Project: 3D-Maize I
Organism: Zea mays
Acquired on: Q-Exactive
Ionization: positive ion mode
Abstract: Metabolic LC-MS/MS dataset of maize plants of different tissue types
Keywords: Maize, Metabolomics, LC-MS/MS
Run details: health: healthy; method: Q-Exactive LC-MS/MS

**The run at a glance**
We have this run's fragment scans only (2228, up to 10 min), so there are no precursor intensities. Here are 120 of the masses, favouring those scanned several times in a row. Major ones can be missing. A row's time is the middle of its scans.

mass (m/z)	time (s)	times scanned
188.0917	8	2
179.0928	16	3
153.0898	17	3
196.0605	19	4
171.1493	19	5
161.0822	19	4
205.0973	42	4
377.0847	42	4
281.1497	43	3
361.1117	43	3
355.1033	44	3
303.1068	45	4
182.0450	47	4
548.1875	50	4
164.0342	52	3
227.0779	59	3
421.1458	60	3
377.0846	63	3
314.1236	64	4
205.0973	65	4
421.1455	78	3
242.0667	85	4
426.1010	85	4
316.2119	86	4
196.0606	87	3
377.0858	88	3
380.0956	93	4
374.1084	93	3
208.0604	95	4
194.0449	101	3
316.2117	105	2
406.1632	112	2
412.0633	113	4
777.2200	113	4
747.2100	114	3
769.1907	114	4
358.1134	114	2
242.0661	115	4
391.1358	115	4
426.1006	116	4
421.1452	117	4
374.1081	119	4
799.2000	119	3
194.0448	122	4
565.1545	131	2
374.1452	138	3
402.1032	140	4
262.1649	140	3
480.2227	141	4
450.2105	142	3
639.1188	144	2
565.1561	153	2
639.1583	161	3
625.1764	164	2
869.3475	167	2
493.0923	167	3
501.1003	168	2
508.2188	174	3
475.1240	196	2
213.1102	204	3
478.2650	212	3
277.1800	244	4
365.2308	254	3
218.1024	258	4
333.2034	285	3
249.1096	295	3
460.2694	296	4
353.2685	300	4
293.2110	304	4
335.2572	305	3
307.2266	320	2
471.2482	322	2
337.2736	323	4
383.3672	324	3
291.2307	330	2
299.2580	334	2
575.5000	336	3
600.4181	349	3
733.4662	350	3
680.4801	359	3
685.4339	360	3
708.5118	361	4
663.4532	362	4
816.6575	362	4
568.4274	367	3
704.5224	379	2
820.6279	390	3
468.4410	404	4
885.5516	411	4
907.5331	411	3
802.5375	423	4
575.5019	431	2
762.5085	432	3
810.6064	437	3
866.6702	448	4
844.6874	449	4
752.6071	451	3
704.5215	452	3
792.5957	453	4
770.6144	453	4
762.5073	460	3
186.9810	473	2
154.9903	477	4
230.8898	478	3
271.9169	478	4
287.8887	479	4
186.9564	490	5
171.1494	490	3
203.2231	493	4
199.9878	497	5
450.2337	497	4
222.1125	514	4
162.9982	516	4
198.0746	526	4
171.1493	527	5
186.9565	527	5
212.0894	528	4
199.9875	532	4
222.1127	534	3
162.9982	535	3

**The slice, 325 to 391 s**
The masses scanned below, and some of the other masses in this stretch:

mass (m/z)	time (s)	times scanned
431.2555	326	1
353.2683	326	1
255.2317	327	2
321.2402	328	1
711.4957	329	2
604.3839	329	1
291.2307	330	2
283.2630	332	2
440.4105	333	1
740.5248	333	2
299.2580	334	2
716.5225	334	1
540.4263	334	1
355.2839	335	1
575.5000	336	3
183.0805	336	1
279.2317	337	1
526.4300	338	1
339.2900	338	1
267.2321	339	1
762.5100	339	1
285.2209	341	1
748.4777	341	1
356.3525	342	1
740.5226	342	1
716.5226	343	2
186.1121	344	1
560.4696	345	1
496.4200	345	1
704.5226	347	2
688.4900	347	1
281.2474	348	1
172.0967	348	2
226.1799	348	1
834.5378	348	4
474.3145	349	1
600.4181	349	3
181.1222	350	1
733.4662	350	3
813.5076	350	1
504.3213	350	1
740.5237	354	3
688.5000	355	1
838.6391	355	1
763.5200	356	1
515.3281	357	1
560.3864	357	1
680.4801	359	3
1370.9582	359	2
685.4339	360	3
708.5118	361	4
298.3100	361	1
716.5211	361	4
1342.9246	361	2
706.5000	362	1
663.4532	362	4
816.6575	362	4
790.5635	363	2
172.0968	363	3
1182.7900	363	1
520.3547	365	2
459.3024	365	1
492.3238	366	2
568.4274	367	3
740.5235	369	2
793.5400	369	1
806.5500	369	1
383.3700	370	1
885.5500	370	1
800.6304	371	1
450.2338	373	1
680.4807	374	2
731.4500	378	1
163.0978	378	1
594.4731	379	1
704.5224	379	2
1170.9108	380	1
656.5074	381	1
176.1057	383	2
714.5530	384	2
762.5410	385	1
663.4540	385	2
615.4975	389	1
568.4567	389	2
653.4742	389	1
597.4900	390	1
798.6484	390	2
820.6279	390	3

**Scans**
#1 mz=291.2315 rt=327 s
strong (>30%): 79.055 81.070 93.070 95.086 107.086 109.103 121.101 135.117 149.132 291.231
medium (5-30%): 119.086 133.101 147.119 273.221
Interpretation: Ion formula C19H31O2+; adduct and structure open. (p = 1.00).
Annotated peaks: 79.055 = C6H7+; 81.070 = C6H9+; 93.070 = C7H9+ (loss of C12H22O2); 95.086 = C7H11+ (loss of C12H20O2); 107.086 = C8H11+ (loss of C11H20O2); 119.086 = C9H11+ (loss of C10H20O2); 121.101 = C9H13+ (loss of C10H18O2); 133.101 = C10H13+ (loss of C9H18O2); 135.117 = C10H15+ (loss of C9H16O2); 149.132 = C11H17+ (loss of C8H14O2); 273.221 = C19H29O+ (loss of H2O); 291.231 = precursor

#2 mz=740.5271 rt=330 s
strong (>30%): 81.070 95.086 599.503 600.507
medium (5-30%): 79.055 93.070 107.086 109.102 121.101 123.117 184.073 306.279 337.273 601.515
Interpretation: Ion formula C41H75NO8P+; adduct and structure open. (p = 1.00).
Annotated peaks: 79.055 = C6H7+; 81.070 = C6H9+; 93.070 = C7H9+; 95.086 = C7H11+; 107.086 = C8H11+; 109.102 = C8H13+; 121.101 = C9H13+; 123.117 = C9H15+; 184.073 = C5H15NO4P+; 306.279 = C20H36NO+; 337.273 = C21H37O3+; 599.503 = C39H67O4+ (loss of C2H8NO4P)

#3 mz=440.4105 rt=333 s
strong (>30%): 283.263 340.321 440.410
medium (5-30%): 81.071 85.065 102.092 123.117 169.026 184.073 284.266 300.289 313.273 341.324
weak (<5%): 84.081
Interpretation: Likely formula C27H53NO3 ([M+H]+, ion C27H54NO3+). (p = 0.94).
Ranked candidates for C27H53NO3 [M+H]+: 20% CCCCCCCCCCCCCCCC(=O)OCCN1C(C)(C)CC(O)CC1(C)C (in silico); 80% other
Annotated peaks: 81.071 = C6H9+; 84.081 = C5H10N+; 85.065 = C5H9O+; 102.092 = C5H12NO+; 123.117 = C9H15+; 283.263 = C18H35O2+ (loss of C9H19NO); 313.273 = C19H37O3+ (loss of C8H17N); 340.321 = C21H42NO2+ (loss of C6H12O); 440.410 = precursor

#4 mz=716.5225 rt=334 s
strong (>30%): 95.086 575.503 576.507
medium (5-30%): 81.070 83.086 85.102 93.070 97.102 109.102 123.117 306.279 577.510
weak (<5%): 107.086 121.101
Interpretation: PE 34:2, C39H74NO8P, [M+H]+; phosphatidylethanolamine by its class-specific fragments.
Annotated peaks: 81.070 = C6H9+; 83.086 = C6H11+; 85.102 = C6H13+; 93.070 = C7H9+; 95.086 = C7H11+; 97.102 = C7H13+; 107.086 = C8H11+; 109.102 = C8H13+; 121.101 = C9H13+; 123.117 = C9H15+; 306.279 = C20H36NO+; 575.503 = C37H67O4+ (loss of C2H8NO4P)

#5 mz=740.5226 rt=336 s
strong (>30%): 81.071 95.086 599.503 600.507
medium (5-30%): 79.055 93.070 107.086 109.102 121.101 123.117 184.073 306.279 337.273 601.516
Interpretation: Ion formula C41H75NO8P+; adduct and structure open. (p = 1.00). Class: Glycerophospholipids.
Annotated peaks: 79.055 = C6H7+; 81.071 = C6H9+; 93.070 = C7H9+; 95.086 = C7H11+; 107.086 = C8H11+; 109.102 = C8H13+; 121.101 = C9H13+; 123.117 = C9H15+; 184.073 = C5H15NO4P+; 306.279 = C20H36NO+; 337.273 = C21H37O3+; 599.503 = C39H67O4+ (loss of C2H8NO4P)

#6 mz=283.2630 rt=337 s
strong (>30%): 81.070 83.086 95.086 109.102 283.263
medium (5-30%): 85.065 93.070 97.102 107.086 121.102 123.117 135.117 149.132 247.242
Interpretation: Tentative: FA 18:1 (C18H34O2, [M+H]+).
Annotated peaks: 81.070 = C6H9+; 83.086 = C6H11+; 85.065 = C5H9O+ (loss of C13H26O); 93.070 = C7H9+; 95.086 = C7H11+ (loss of C11H24O2); 97.102 = C7H13+ (loss of C11H22O2); 107.086 = C8H11+; 109.102 = C8H13+ (loss of C10H22O2); 121.102 = C9H13+; 123.117 = C9H15+ (loss of C9H20O2); 135.117 = C10H15+; 149.132 = C11H17+; 247.242 = C18H31+ (loss of 2 H2O); 283.263 = precursor

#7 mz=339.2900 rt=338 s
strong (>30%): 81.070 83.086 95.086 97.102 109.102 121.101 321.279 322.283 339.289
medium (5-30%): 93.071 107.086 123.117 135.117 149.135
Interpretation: Ion formula C21H39O3+; adduct and structure open. May be an in-source fragment. (p = 1.00).
Annotated peaks: 81.070 = C6H9+; 83.086 = C6H11+; 95.086 = C7H11+; 97.102 = C7H13+; 107.086 = C8H11+; 109.102 = C8H13+; 121.101 = C9H13+; 123.117 = C9H15+; 135.117 = C10H15+; 321.279 = C21H37O2+ (loss of H2O); 339.289 = precursor

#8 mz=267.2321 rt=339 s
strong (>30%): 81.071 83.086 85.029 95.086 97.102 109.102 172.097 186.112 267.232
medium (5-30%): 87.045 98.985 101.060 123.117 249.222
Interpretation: Ion formula C17H31O2+; adduct and structure open. (p = 0.93).
Annotated peaks: 81.071 = C6H9+ (loss of C11H22O2); 83.086 = C6H11+ (loss of C11H20O2); 85.029 = C4H5O2+ (loss of C13H26); 95.086 = C7H11+ (loss of C10H20O2); 97.102 = C7H13+ (loss of C10H18O2); 101.060 = C5H9O2+ (loss of C12H22); 109.102 = C8H13+ (loss of C9H18O2); 123.117 = C9H15+ (loss of C8H16O2); 249.222 = C17H29O+ (loss of H2O); 267.232 = precursor

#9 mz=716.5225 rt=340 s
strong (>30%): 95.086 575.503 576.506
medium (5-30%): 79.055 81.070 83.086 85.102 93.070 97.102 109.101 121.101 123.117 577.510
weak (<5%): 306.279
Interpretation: Level 3: PE 34:2 | C39H74NO8P | [M+H]+.
Annotated peaks: 79.055 = C6H7+; 81.070 = C6H9+; 83.086 = C6H11+; 85.102 = C6H13+; 93.070 = C7H9+; 95.086 = C7H11+; 97.102 = C7H13+; 109.101 = C8H13+; 121.101 = C9H13+; 123.117 = C9H15+; 306.279 = C20H36NO+; 575.503 = C37H67O4+ (loss of C2H8NO4P)

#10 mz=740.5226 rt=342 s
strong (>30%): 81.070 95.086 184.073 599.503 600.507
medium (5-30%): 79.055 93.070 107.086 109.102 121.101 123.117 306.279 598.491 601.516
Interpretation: Ion formula C41H75NO8P+; adduct and structure open. (p = 0.92). Class: Glycerophospholipids.
Annotated peaks: 79.055 = C6H7+; 81.070 = C6H9+; 93.070 = C7H9+; 95.086 = C7H11+; 107.086 = C8H11+; 109.102 = C8H13+; 121.101 = C9H13+; 123.117 = C9H15+; 184.073 = C5H15NO4P+; 306.279 = C20H36NO+; 599.503 = C39H67O4+ (loss of C2H8NO4P)

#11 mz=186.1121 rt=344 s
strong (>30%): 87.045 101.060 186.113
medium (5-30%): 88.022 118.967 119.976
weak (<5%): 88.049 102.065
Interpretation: Best ion formula, uncertain: C9H16NO3+. The call may need more than this one scan. (p = 0.55).
Annotated peaks: 87.045 = C4H7O2+ (loss of C5H9NO); 101.060 = C5H9O2+ (loss of C4H7NO); 186.113 = precursor

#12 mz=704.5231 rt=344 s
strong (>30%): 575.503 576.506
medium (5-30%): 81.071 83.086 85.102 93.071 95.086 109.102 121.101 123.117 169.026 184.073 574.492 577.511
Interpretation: Ion formula C38H75NO8P+; adduct and structure open. (p = 0.97). Class: Glycerophospholipids.
Annotated peaks: 81.071 = C6H9+; 83.086 = C6H11+; 85.102 = C6H13+; 95.086 = C7H11+; 109.102 = C8H13+; 121.101 = C9H13+; 123.117 = C9H15+; 169.026 = C4H10O5P+; 184.073 = C5H15NO4P+; 575.503 = C37H67O4+

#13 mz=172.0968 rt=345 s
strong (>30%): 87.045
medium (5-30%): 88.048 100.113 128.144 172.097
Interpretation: Ion formula C8H14NO3+; adduct and structure open. (p = 0.99).
Annotated peaks: 87.045 = C4H7O2+ (loss of C4H7NO); 100.113 = C6H14N+ (loss of C2O3); 172.097 = precursor

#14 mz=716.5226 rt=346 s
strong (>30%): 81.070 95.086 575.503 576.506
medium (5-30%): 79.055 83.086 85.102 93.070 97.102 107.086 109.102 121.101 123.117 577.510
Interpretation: phosphatidylethanolamine; PE 34:2; C39H74NO8P; [M+H]+. Sum composition; the individual chains are not resolved.
Annotated peaks: 79.055 = C6H7+; 81.070 = C6H9+; 83.086 = C6H11+; 85.102 = C6H13+; 93.070 = C7H9+; 95.086 = C7H11+; 97.102 = C7H13+; 107.086 = C8H11+; 109.102 = C8H13+; 121.101 = C9H13+; 123.117 = C9H15+; 575.503 = C37H67O4+ (loss of C2H8NO4P)

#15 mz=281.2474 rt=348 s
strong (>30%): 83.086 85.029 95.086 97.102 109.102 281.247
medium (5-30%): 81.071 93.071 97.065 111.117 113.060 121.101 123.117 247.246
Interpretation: Ion formula C18H33O2+; adduct and structure open. (p = 1.00).
Annotated peaks: 83.086 = C6H11+ (loss of C12H22O2); 85.029 = C4H5O2+ (loss of C14H28); 95.086 = C7H11+ (loss of C11H22O2); 97.065 = C6H9O+ (loss of C12H24O); 97.102 = C7H13+ (loss of C11H20O2); 109.102 = C8H13+ (loss of C10H20O2); 111.117 = C8H15+ (loss of C10H18O2); 113.060 = C6H9O2+ (loss of C12H24); 121.101 = C9H13+ (loss of C9H20O2); 123.117 = C9H15+ (loss of C9H18O2); 281.247 = precursor

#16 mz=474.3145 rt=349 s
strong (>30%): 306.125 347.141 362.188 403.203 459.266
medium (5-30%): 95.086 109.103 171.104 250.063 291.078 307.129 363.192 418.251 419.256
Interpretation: Best ion formula, uncertain: C28H45NO3P+. A better scan would help confirm this. Much of the strong signal is not assigned to this ion.

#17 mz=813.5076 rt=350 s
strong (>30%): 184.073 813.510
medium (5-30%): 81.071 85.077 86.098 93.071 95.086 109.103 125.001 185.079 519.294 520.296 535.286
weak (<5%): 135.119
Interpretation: By mass alone: 95.086 C7H11+, 85.077 C4H9N2+, 81.071 C6H9+.

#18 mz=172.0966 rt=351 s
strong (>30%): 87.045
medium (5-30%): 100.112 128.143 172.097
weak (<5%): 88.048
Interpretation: Ion formula C8H14NO3+; adduct and structure open. (p = 0.99).
Annotated peaks: 87.045 = C4H7O2+ (loss of C4H7NO); 100.112 = C6H14N+ (loss of C2O3); 172.097 = precursor

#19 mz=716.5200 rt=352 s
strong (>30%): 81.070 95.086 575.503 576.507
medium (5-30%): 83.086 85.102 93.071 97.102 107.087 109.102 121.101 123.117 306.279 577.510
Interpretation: PE 34:2, C39H74NO8P, [M+H]+; phosphatidylethanolamine by its class-specific fragments.
Annotated peaks: 81.070 = C6H9+; 83.086 = C6H11+; 85.102 = C6H13+; 95.086 = C7H11+; 97.102 = C7H13+; 109.102 = C8H13+; 121.101 = C9H13+; 123.117 = C9H15+; 306.279 = C20H36NO+; 575.503 = C37H67O4+ (loss of C2H8NO4P)

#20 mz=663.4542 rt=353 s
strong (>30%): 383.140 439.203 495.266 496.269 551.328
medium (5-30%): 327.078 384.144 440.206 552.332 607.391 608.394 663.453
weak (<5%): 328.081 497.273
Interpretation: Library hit: Tris(2,4-di-tert-butylphenyl)phosphate; C42H63O4P; [M+H]+; CC(C)(C)c1ccc(OP(=O)(Oc2ccc(C(C)(C)C)cc2C(C)(C)C)Oc2ccc(C(C)(C)C)cc2C(C)(C)C)c(C(C)(C)C)c1.
Annotated peaks: 327.078 = C18H16O4P+; 383.140 = C22H24O4P+; 439.203 = C26H32O4P+; 495.266 = C30H40O4P+ (loss of C12H24); 551.328 = C34H48O4P+ (loss of C8H16); 607.391 = C38H56O4P+ (loss of C4H8); 663.453 = precursor

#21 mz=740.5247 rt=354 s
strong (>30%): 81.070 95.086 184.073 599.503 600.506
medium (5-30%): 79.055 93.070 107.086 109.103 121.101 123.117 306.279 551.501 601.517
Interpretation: Ion formula C41H75NO8P+; adduct and structure open. (p = 0.92). Class: Glycerophospholipids.
Annotated peaks: 79.055 = C6H7+; 81.070 = C6H9+; 93.070 = C7H9+; 95.086 = C7H11+; 107.086 = C8H11+; 121.101 = C9H13+; 123.117 = C9H15+; 184.073 = C5H15NO4P+; 306.279 = C20H36NO+; 599.503 = C39H67O4+ (loss of C2H8NO4P)

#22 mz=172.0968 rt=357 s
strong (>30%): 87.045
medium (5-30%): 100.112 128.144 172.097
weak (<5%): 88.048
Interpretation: Ion formula C8H14NO3+; adduct and structure open. (p = 0.99).
Annotated peaks: 87.045 = C4H7O2+ (loss of C4H7NO); 100.112 = C6H14N+ (loss of C2O3); 172.097 = precursor

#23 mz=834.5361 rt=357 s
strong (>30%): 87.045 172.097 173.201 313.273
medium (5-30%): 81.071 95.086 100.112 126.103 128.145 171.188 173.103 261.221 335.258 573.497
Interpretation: Ion formula C41H81NNaO12S+; adduct and structure open. This ion alone may not settle the call. (p = 0.94).
Annotated peaks: 87.045 = C4H7O2+; 95.086 = C7H11+; 100.112 = C6H14N+; 172.097 = C8H14NO3+; 261.221 = C18H29O+; 313.273 = C19H37O3+

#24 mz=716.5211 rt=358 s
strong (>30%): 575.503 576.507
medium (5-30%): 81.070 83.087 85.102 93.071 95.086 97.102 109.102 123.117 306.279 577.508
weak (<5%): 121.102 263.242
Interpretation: Fragments are those of a phosphatidylethanolamine. Mass fits PE 34:2, C39H74NO8P, as [M+H]+.
Annotated peaks: 81.070 = C6H9+; 85.102 = C6H13+; 95.086 = C7H11+; 97.102 = C7H13+; 109.102 = C8H13+; 121.102 = C9H13+; 123.117 = C9H15+; 306.279 = C20H36NO+; 575.503 = C37H67O4+ (loss of C2H8NO4P)

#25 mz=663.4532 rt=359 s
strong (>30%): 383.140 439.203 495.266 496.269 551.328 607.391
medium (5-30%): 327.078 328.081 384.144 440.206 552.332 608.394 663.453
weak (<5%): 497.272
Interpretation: [M+H]+ of Tris(2,4-di-tert-butylphenyl)phosphate (C42H63O4P); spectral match. CC(C)(C)c1cc(C(C)(C)C)ccc1OP(=O)(Oc1ccc(C(C)(C)C)cc1C(C)(C)C)Oc1ccc(C(C)(C)C)cc1C(C)(C)C. Compound class: Organic acids and derivatives / Organic phosphoric acids and derivatives.
Annotated peaks: 327.078 = C18H16O4P+; 383.140 = C22H24O4P+; 439.203 = C26H32O4P+; 495.266 = C30H40O4P+ (loss of C12H24); 551.328 = C34H48O4P+ (loss of C8H16); 607.391 = C38H56O4P+ (loss of C4H8); 663.453 = precursor

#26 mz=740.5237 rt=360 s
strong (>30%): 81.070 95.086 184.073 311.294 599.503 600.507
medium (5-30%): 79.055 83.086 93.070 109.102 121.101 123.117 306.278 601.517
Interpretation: Ion formula C41H75NO8P+; adduct and structure open. (p = 0.92). Class: Glycerophospholipids.
Annotated peaks: 79.055 = C6H7+; 81.070 = C6H9+; 83.086 = C6H11+; 93.070 = C7H9+; 95.086 = C7H11+; 109.102 = C8H13+; 121.101 = C9H13+; 123.117 = C9H15+; 184.073 = C5H15NO4P+; 311.294 = C20H39O2+; 599.503 = C39H67O4+ (loss of C2H8NO4P)

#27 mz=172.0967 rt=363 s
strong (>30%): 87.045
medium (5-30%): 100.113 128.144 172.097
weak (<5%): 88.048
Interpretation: Ion formula C8H14NO3+; adduct and structure open. (p = 0.99).
Annotated peaks: 87.045 = C4H7O2+ (loss of C4H7NO); 100.113 = C6H14N+ (loss of C2O3); 172.097 = precursor

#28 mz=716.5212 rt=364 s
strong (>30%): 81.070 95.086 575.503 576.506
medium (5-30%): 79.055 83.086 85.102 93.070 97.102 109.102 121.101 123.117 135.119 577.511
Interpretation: Lipid: PE 34:2 (C39H74NO8P, [M+H]+).
Annotated peaks: 79.055 = C6H7+; 81.070 = C6H9+; 83.086 = C6H11+; 85.102 = C6H13+; 93.070 = C7H9+; 95.086 = C7H11+; 97.102 = C7H13+; 109.102 = C8H13+; 121.101 = C9H13+; 123.117 = C9H15+; 575.503 = C37H67O4+ (loss of C2H8NO4P)

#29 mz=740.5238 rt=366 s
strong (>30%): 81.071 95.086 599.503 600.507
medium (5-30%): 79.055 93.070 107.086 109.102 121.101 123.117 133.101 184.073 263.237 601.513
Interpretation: Ion formula C41H75NO8P+; adduct and structure open. (p = 1.00). Class: Glycerophospholipids.
Annotated peaks: 79.055 = C6H7+; 81.071 = C6H9+; 93.070 = C7H9+; 95.086 = C7H11+; 107.086 = C8H11+; 109.102 = C8H13+; 121.101 = C9H13+; 123.117 = C9H15+; 133.101 = C10H13+; 184.073 = C5H15NO4P+; 263.237 = C18H31O+; 599.503 = C39H67O4+ (loss of C2H8NO4P)

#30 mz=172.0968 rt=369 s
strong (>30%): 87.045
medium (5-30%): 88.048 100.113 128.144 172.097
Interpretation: Ion formula C8H14NO3+; adduct and structure open. (p = 0.99).
Annotated peaks: 87.045 = C4H7O2+ (loss of C4H7NO); 100.113 = C6H14N+ (loss of C2O3); 172.097 = precursor

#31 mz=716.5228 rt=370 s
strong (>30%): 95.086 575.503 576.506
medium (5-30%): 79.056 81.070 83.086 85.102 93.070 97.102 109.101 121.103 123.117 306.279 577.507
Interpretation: PE 34:2, C39H74NO8P, [M+H]+; phosphatidylethanolamine by its class-specific fragments. Sum composition; the individual chains are not resolved.
Annotated peaks: 81.070 = C6H9+; 83.086 = C6H11+; 85.102 = C6H13+; 93.070 = C7H9+; 95.086 = C7H11+; 97.102 = C7H13+; 109.101 = C8H13+; 123.117 = C9H15+; 306.279 = C20H36NO+; 575.503 = C37H67O4+ (loss of C2H8NO4P)

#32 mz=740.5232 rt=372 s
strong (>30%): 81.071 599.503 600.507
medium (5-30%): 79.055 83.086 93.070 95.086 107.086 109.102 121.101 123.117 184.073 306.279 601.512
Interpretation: Ion formula C41H75NO8P+; adduct and structure open. (p = 1.00). Class: Glycerophospholipids.
Annotated peaks: 79.055 = C6H7+; 81.071 = C6H9+; 83.086 = C6H11+; 93.070 = C7H9+; 95.086 = C7H11+; 107.086 = C8H11+; 109.102 = C8H13+; 121.101 = C9H13+; 123.117 = C9H15+; 184.073 = C5H15NO4P+; 306.279 = C20H36NO+; 599.503 = C39H67O4+ (loss of C2H8NO4P)

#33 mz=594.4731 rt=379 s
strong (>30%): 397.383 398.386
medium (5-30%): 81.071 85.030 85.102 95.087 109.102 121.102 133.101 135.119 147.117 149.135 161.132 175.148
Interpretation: [M+NH4]+ of C35H60O6: Daucosterol, CCC(CCC(C)C1CCC2C3CC=C4CC(OC5OC(CO)C(O)C(O)C5O)CCC4(C)C3CCC12C)C(C)C, or an isomer much like it. (p = 0.93). Class: Steroids and steroid derivatives.
Ranked candidates for C35H60O6 [M+NH4]+: 33% Daucosterol, CCC(CCC(C)C1CCC2C3CC=C4CC(OC5OC(CO)C(O)C(O)C5O)CCC4(C)C3CCC12C)C(C)C; 6% CCC(CCC(C)C1CCC2(C)C3CC=C4CC(OC5OC(CO)C(O)C(O)C5O)CCC4C3CCC12C)C(C)C; 4% CCC(CCC(C)C1CCC2C3CC=C4CC(OC5C(O)C(O)OC(CO)C5O)CCC4(C)C3CCC12C)C(C)C; 4% CCC(CCC(C)C1CCC2C3CC=C4C(OC5OC(CO)C(O)C(O)C5O)CCCC4(C)C3CCC12C)C(C)C; 53% other
Annotated peaks: 81.071 = C6H9+; 85.102 = C6H13+; 109.102 = C8H13+; 121.102 = C9H13+; 133.101 = C10H13+; 147.117 = C11H15+; 161.132 = C12H17+; 175.148 = C13H19+; 397.383 = C29H49+ (loss of C6H15NO6)

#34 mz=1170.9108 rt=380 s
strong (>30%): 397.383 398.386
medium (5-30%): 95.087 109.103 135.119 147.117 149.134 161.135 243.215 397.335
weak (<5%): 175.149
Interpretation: Elutes with scan 33, and together they fit one molecule, C35H60O6, as [M+NH4]+ there and [2M+NH4]+ here. Tentatively Daucosterol, CCC(CCC(C)C1CCC2C3CC=C4CC(OC5OC(CO)C(O)C(O)C5O)CCC4(C)C3CCC12C)C(C)C or a related isomer (C35H60O6, [2M+NH4]+). This ion alone may not settle the call. (p = 0.53).
Annotated peaks: 147.117 = C11H15+; 175.149 = C13H19+; 397.383 = C29H49+

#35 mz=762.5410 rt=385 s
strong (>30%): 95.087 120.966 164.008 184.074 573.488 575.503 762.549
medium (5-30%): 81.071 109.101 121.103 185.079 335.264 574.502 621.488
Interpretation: Lipid: PC O-36:7 (C44H76NO7P, [M+H]+). Only the total of carbons and double bonds is known.
Annotated peaks: 109.101 = C8H13+; 184.074 = C5H15NO4P+; 573.488 = C37H65O4+ (loss of C7H12NO3P); 575.503 = C37H67O4+ (loss of C7H10NO3P); 762.549 = precursor

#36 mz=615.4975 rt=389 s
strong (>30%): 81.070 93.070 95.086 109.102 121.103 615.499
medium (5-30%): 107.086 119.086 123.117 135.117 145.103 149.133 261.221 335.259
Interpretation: Likely formula C39H66O5 ([M+H]+, ion C39H67O5+). (p = 0.94). Class: Glycerolipids.
Annotated peaks: 81.070 = C6H9+; 93.070 = C7H9+; 95.086 = C7H11+; 107.086 = C8H11+; 109.102 = C8H13+; 119.086 = C9H11+; 123.117 = C9H15+; 135.117 = C10H15+; 149.133 = C11H17+; 261.221 = C18H29O+; 335.259 = C21H35O3+; 615.499 = precursor

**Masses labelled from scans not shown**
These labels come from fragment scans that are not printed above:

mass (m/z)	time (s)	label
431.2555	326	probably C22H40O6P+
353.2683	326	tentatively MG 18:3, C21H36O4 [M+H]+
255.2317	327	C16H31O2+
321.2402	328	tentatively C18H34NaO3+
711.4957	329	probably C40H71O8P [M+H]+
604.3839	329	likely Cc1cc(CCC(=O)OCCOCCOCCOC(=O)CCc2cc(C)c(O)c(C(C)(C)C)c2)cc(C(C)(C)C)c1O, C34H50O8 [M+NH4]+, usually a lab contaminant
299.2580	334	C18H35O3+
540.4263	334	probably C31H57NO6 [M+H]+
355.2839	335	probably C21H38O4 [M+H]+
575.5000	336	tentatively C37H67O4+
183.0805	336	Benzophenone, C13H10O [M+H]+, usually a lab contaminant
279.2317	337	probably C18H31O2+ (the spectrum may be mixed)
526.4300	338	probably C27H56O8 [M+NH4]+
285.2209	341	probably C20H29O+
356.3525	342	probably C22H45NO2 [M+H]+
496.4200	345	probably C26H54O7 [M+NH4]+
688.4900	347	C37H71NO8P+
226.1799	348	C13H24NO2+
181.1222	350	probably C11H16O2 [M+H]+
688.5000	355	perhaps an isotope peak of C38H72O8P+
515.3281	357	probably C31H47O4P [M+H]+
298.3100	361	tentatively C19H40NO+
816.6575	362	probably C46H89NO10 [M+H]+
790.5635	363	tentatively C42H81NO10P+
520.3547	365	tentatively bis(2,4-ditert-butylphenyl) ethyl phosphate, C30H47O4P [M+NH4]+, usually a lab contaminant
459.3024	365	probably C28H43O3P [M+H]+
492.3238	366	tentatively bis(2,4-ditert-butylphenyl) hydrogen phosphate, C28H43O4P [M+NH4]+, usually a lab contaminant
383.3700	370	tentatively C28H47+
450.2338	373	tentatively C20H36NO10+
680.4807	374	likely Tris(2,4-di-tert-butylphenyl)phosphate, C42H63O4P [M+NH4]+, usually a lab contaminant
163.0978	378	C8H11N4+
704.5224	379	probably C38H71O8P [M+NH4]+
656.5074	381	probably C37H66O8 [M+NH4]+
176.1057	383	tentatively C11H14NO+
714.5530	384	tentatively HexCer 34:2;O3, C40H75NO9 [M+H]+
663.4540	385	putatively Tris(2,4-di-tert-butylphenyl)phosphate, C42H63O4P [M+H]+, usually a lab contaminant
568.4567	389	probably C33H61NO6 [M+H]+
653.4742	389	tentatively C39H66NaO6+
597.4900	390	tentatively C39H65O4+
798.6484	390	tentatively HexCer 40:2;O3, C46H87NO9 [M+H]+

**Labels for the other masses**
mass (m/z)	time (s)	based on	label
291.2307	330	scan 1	C19H31O2+
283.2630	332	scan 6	tentatively FA 18:1 or an isomer, C18H34O2 [M+H]+
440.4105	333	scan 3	probably C27H53NO3 [M+H]+
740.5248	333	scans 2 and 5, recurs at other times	C41H75NO8P+ (perhaps background, or a peak's tail)
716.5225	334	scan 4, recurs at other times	PE 34:2, C39H74NO8P [M+H]+ (perhaps background, or a peak's tail)
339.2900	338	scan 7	C21H39O3+
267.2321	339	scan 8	C17H31O2+
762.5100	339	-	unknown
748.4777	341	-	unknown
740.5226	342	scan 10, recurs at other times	C41H75NO8P+ (perhaps background, or a peak's tail)
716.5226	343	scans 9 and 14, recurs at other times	PE 34:2, C39H74NO8P [M+H]+ (perhaps background, or a peak's tail)
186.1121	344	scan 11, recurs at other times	tentatively C9H16NO3+ (perhaps background, or a peak's tail)
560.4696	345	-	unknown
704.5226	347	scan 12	C38H75NO8P+
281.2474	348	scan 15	C18H33O2+
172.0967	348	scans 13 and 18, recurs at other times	C8H14NO3+ (perhaps background, or a peak's tail)
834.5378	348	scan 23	probably C41H81NNaO12S+
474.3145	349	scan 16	tentatively C28H45NO3P+ (the spectrum may be mixed)
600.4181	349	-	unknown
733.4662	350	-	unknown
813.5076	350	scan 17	unknown
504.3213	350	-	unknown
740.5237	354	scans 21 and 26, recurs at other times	C41H75NO8P+ (perhaps background, or a peak's tail)
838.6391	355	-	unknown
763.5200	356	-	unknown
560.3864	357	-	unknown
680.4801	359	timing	probably [M+NH4]+ of the molecule that gives 663.4532 (putatively Tris(2,4-di-tert-butylphenyl)phosphate), usually a lab contaminant
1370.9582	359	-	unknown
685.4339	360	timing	probably [M+Na]+ of the molecule that gives 663.4532 (putatively Tris(2,4-di-tert-butylphenyl)phosphate), usually a lab contaminant
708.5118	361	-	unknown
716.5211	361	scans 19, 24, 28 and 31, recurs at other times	PE 34:2, C39H74NO8P [M+H]+ (perhaps background, or a peak's tail)
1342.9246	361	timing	probably [2M+NH4]+ of the molecule that gives 663.4532 (putatively Tris(2,4-di-tert-butylphenyl)phosphate), usually a lab contaminant
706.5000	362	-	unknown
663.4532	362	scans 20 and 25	putatively Tris(2,4-di-tert-butylphenyl)phosphate, C42H63O4P [M+H]+, usually a lab contaminant
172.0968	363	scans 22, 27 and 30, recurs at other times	C8H14NO3+ (perhaps background, or a peak's tail)
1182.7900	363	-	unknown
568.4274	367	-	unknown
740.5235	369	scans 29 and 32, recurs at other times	C41H75NO8P+ (perhaps background, or a peak's tail)
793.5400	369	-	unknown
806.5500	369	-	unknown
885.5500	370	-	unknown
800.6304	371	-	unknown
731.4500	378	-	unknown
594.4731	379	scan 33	Daucosterol or an isomer, C35H60O6 [M+NH4]+
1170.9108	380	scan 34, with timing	probably [2M+NH4]+ of the molecule that gives 594.4731 (Daucosterol or an isomer)
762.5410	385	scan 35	PC O-36:7, C44H76NO7P [M+H]+
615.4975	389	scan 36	probably C39H66O5 [M+H]+
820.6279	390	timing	probably [M+Na]+ of the molecule that gives 798.6484 (tentatively HexCer 40:2;O3)

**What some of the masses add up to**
- At 362 s, 4 masses probably come from one molecule, putatively Tris(2,4-di-tert-butylphenyl)phosphate (C42H63O4P), usually a lab contaminant: 663.4532 [M+H]+, 685.4339 [M+Na]+, 680.4801 [M+NH4]+ and 1342.9246 [2M+NH4]+.
- At 379 s, 2 masses probably come from one molecule, Daucosterol or an isomer (C35H60O6): 594.4731 [M+NH4]+ and 1170.9108 [2M+NH4]+.
- At 390 s, 2 masses probably come from one molecule, tentatively HexCer 40:2;O3 (C46H87NO9): 798.6484 [M+H]+ and 820.6279 [M+Na]+.